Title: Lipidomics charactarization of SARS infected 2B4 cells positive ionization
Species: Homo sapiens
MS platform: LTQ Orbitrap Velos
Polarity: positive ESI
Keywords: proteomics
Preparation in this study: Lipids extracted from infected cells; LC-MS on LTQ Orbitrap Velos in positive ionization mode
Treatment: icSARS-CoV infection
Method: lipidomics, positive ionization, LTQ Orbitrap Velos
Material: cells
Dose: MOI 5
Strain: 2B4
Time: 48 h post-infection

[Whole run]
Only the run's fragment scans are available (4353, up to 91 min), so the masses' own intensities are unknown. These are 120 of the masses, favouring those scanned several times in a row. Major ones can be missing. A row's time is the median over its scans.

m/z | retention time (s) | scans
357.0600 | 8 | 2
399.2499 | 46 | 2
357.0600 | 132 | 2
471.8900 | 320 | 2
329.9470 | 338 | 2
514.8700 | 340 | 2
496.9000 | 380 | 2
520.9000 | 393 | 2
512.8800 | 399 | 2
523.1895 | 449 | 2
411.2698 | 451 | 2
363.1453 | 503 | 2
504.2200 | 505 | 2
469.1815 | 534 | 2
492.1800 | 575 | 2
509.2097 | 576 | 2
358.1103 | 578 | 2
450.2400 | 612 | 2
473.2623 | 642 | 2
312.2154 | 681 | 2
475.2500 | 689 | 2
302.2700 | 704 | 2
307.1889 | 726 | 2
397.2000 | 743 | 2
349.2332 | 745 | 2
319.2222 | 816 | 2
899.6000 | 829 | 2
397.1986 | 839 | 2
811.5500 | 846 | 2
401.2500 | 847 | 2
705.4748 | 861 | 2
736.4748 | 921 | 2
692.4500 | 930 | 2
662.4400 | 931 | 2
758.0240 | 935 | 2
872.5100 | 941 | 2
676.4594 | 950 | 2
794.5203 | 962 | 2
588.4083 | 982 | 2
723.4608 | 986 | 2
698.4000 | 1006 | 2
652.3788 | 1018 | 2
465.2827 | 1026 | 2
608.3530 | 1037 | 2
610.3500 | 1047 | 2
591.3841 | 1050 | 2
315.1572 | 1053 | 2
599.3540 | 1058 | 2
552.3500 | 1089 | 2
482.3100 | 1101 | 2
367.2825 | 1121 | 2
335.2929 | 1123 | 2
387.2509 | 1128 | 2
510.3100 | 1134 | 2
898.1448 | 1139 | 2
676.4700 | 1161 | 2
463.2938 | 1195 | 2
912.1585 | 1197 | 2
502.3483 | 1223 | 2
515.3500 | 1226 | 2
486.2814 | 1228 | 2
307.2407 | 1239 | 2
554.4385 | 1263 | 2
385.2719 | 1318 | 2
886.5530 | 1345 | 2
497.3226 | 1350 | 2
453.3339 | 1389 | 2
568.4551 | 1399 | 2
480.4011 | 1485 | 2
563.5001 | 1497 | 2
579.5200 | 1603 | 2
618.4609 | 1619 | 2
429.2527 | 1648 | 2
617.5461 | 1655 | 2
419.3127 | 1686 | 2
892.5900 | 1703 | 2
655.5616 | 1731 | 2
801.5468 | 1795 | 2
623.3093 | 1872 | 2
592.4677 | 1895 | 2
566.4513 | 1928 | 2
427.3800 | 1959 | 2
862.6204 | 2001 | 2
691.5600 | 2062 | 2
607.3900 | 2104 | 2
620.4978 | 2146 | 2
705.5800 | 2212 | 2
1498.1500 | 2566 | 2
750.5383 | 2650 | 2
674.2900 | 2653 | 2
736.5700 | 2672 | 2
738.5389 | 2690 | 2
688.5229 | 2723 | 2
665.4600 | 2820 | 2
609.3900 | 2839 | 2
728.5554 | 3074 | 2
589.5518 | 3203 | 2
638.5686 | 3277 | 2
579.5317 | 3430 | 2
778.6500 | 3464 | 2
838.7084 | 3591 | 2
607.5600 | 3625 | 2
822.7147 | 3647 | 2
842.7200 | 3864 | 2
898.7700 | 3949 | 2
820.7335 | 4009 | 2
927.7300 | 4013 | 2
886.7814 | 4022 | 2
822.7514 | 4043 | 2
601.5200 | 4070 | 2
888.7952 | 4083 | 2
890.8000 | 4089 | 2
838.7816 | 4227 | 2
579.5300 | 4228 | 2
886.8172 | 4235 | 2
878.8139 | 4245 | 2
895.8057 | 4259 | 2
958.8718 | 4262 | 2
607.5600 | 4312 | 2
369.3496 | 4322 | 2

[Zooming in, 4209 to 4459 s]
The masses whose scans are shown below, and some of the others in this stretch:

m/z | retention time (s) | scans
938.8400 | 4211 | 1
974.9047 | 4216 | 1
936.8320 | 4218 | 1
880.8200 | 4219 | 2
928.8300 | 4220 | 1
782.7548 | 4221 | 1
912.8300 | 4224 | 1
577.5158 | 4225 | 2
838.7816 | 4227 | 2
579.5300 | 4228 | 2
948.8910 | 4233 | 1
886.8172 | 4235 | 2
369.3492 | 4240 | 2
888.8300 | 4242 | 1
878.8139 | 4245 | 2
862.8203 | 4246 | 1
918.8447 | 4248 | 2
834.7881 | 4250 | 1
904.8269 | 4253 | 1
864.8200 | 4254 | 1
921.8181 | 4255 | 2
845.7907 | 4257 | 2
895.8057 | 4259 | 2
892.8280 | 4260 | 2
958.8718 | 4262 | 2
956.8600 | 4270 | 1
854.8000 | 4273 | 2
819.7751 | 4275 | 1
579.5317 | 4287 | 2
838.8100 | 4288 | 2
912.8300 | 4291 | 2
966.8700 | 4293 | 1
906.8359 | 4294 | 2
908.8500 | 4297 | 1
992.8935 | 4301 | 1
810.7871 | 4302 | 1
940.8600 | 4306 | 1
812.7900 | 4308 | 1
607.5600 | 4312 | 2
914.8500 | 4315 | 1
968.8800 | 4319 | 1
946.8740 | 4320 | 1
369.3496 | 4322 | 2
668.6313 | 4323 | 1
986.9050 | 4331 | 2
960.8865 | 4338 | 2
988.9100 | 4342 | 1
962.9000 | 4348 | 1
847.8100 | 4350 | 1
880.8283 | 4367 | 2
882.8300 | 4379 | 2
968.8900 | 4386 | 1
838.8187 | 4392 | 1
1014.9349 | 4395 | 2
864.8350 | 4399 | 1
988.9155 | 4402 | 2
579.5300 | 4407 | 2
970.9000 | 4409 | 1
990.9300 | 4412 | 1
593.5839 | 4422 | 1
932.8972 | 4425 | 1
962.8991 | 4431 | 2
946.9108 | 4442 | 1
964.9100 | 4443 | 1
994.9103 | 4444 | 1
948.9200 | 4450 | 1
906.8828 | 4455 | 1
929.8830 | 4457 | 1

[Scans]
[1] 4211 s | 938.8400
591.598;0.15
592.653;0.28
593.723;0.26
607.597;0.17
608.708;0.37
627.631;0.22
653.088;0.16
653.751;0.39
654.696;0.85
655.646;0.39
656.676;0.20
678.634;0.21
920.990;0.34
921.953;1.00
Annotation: Ion formula probably C61H110NO5+. The selected precursor is its M+2 isotope peak.

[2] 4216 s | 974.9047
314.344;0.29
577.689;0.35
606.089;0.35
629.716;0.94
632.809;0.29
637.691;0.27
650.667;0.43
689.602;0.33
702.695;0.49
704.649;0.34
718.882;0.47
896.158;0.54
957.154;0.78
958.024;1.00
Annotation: Ion formula probably C62H120NO6+.

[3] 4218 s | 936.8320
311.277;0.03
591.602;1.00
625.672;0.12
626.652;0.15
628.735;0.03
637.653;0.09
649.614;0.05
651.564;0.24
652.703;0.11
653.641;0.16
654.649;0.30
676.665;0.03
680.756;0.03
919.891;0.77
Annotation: Ion formula probably C61H110NO5+. This scan alone may not settle the call.

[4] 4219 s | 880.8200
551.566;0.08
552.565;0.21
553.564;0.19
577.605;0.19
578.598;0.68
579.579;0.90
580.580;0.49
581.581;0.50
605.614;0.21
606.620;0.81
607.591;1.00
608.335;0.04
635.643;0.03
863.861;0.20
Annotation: Ion formula probably C55H108NO6+. The selected precursor is its M+2 isotope peak.

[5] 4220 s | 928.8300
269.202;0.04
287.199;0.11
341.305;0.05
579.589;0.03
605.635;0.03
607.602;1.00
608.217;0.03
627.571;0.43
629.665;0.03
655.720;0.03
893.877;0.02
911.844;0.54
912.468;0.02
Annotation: Ion formula probably C59H110NO6+. Class: Glycerolipids. This scan alone may not settle the call.
Annotated peaks: 287.199: C19H27O2+

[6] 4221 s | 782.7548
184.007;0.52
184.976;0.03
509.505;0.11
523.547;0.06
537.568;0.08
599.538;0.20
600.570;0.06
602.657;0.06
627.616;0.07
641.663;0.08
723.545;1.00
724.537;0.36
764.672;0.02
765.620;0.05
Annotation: Ion formula probably C49H100NO5+. This scan alone may not settle the call. Some main peaks are unassigned, so the spectrum may be mixed.

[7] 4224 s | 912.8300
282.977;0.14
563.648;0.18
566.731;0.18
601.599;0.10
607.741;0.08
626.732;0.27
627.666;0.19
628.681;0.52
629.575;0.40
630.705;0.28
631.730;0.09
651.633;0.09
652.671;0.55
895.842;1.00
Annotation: Ion formula probably C59H110NO5+. This scan alone may not settle the call.

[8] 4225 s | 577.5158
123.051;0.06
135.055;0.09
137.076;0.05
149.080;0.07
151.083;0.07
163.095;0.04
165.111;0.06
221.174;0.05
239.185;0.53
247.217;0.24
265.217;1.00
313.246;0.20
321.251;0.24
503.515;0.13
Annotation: Ion formula probably C37H69O4+. This scan alone may not settle the call.

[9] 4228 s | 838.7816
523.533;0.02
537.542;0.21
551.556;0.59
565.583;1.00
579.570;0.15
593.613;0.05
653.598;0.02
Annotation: Ion formula probably C52H104NO6+. This scan alone may not settle the call.

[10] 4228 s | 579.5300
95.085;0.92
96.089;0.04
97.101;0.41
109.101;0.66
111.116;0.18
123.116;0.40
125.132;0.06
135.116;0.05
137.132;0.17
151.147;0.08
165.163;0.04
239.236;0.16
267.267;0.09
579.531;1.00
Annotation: Ion formula probably C37H71O4+.
Annotated peaks: 579.531: C37H71O4+ precursor; 267.267: C18H35O+; 239.236: C16H31O+; 165.163: C12H21+; 151.147: C11H19+; 137.132: C10H17+; 135.116: C10H15+; 125.132: C9H17+; 123.116: C9H15+; 111.116: C8H15+; 109.101: C8H13+; 97.101: C7H13+; 95.085: C7H11+

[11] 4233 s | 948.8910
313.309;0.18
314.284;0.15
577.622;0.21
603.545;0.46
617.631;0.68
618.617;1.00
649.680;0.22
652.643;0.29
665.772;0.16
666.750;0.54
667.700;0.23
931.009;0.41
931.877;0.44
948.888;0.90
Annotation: Ion formula probably C60H118NO6+.

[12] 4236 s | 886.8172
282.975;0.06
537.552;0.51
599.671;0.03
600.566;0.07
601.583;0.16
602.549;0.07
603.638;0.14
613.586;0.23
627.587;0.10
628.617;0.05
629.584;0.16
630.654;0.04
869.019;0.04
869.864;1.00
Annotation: Ion formula probably C57H108NO5+. This scan alone may not settle the call.

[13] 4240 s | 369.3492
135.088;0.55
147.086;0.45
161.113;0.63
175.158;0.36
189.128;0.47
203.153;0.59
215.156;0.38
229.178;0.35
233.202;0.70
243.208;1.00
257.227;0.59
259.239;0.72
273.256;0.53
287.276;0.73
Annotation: Composition C27H45+; not identified further. This scan alone may not settle the call. Some main peaks are unassigned, so the spectrum may be mixed.

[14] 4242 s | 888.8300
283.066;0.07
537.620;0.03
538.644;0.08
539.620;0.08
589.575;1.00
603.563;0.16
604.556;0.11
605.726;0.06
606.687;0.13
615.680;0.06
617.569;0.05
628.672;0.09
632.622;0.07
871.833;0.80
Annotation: Ion formula probably C57H110NO5+. This scan alone may not settle the call.
Annotated peaks: 871.833: C57H109NO4+•; 628.672: C44H86N+; 615.680: C44H87+; 606.687: C42H88N+

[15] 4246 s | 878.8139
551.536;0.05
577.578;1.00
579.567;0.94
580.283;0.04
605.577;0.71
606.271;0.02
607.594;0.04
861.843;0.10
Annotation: Composition C55H108NO6+; not identified further. This scan alone may not settle the call.
Annotated peaks: 579.567: C38H75O3+; 551.536: C36H71O3+

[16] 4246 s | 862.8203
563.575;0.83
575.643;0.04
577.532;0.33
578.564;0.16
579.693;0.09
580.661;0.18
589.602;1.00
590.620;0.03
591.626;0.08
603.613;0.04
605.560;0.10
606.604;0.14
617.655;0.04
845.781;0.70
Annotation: Composition C55H108NO5+; not identified further. This scan alone may not settle the call.

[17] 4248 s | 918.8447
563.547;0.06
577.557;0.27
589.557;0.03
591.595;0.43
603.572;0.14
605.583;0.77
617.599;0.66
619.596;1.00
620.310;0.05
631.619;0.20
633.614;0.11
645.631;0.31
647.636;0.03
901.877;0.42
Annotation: Ion formula probably C58H112NO6+. This scan alone may not settle the call.

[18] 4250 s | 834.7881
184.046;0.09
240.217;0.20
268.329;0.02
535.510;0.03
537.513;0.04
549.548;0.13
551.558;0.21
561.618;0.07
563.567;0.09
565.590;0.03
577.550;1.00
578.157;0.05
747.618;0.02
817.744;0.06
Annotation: Ion formula probably C53H104NO5+.

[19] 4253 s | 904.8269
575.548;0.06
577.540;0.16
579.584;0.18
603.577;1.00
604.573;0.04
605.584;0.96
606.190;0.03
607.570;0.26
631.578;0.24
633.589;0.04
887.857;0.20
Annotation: Ion formula probably C57H110NO6+. This scan alone may not settle the call.

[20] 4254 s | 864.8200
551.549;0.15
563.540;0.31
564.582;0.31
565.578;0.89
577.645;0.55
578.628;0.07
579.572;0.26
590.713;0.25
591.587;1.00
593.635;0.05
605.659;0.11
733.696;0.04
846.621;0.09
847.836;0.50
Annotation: Ion formula probably C55H108NO5+. The selected precursor is its M+2 isotope peak.

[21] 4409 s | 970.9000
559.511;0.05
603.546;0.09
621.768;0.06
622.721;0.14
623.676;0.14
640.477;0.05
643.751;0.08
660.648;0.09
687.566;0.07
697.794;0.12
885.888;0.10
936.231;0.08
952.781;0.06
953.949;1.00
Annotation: Ion formula probably C63H118NO5+. The selected precursor is its M+2 isotope peak.

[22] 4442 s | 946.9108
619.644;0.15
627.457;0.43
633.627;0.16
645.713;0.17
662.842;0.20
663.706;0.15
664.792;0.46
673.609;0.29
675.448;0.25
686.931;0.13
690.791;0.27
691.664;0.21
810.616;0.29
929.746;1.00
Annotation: Ion formula probably C61H120NO5+. This scan alone may not settle the call.

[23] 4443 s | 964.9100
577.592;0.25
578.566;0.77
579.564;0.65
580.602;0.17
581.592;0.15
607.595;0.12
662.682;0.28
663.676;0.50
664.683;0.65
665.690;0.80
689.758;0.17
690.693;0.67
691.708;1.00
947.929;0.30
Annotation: Ion formula probably C61H120NO6+. The selected precursor is its M+2 isotope peak.

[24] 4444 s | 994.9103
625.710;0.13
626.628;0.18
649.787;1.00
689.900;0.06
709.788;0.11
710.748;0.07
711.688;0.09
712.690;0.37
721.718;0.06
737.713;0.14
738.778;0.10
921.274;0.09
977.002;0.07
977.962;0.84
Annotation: Ion formula probably C65H120NO5+.

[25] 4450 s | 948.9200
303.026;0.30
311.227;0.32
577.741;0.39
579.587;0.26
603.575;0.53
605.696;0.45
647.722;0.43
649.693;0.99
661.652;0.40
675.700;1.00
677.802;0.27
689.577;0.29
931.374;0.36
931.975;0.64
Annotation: Ion formula probably C61H120NO5+. The selected precursor is its M+2 isotope peak.

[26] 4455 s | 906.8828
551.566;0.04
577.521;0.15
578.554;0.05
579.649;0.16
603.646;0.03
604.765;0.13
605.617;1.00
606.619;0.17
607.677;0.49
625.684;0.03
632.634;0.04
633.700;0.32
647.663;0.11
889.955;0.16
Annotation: Ion formula probably C58H116NO5+. This scan alone may not settle the call.

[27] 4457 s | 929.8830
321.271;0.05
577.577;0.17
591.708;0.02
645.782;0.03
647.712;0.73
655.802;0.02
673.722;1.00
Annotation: Ion formula probably C61H117O5+. This scan alone may not settle the call.

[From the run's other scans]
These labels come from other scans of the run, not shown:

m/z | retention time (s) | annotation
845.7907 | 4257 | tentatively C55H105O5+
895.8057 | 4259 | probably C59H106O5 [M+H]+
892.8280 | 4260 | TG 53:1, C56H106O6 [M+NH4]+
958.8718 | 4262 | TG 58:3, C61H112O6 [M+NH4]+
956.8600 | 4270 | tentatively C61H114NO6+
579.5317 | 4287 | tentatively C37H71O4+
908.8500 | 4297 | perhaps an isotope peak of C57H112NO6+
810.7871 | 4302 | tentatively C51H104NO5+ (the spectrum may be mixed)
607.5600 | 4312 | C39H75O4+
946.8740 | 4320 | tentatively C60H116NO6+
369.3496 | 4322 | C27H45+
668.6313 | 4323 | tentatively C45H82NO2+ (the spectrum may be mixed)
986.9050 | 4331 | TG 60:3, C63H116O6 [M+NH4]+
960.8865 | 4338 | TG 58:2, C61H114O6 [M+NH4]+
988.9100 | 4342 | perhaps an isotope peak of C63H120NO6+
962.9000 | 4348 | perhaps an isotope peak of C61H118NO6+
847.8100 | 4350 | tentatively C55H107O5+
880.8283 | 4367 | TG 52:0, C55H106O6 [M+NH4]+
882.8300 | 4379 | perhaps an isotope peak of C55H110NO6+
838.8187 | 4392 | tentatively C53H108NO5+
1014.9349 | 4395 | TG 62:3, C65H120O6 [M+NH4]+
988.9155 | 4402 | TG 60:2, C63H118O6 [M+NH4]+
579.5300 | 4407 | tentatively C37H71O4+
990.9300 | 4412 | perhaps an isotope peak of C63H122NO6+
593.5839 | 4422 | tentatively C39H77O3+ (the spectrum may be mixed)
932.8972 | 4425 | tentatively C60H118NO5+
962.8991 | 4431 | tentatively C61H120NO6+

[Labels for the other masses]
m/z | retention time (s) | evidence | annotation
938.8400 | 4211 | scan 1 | perhaps an isotope peak of C61H110NO5+
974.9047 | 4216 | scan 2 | tentatively C62H120NO6+
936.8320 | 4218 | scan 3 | tentatively C61H110NO5+
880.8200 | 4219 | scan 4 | perhaps an isotope peak of C55H108NO6+
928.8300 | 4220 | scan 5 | tentatively C59H110NO6+
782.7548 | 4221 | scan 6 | tentatively C49H100NO5+ (the spectrum may be mixed)
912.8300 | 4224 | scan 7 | tentatively C59H110NO5+
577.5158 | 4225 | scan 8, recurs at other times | tentatively C37H69O4+ (perhaps background, or a peak's tail)
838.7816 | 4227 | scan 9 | tentatively C52H104NO6+
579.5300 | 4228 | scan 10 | tentatively C37H71O4+
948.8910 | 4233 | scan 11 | tentatively C60H118NO6+
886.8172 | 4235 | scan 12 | tentatively C57H108NO5+
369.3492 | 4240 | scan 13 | probably C27H45+ (the spectrum may be mixed)
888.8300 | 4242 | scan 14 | tentatively C57H110NO5+
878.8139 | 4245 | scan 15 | probably C55H108NO6+
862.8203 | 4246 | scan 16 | probably C55H108NO5+
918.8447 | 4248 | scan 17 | tentatively C58H112NO6+
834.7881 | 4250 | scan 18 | tentatively C53H104NO5+
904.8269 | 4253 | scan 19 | tentatively C57H110NO6+
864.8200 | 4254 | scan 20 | perhaps an isotope peak of C55H108NO5+
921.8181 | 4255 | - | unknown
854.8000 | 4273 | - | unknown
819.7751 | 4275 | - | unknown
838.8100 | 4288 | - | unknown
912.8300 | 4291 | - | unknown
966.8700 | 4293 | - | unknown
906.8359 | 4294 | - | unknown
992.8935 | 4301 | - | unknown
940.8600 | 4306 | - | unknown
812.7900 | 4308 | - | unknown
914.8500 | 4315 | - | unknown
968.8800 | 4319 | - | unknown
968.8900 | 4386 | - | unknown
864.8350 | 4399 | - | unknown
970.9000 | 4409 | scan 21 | perhaps an isotope peak of C63H118NO5+
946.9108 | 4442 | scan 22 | tentatively C61H120NO5+
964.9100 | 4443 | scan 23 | perhaps an isotope peak of C61H120NO6+
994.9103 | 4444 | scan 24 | tentatively C65H120NO5+
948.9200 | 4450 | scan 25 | perhaps an isotope peak of C61H120NO5+
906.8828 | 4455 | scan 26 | tentatively C58H116NO5+
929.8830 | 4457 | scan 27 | tentatively C61H117O5+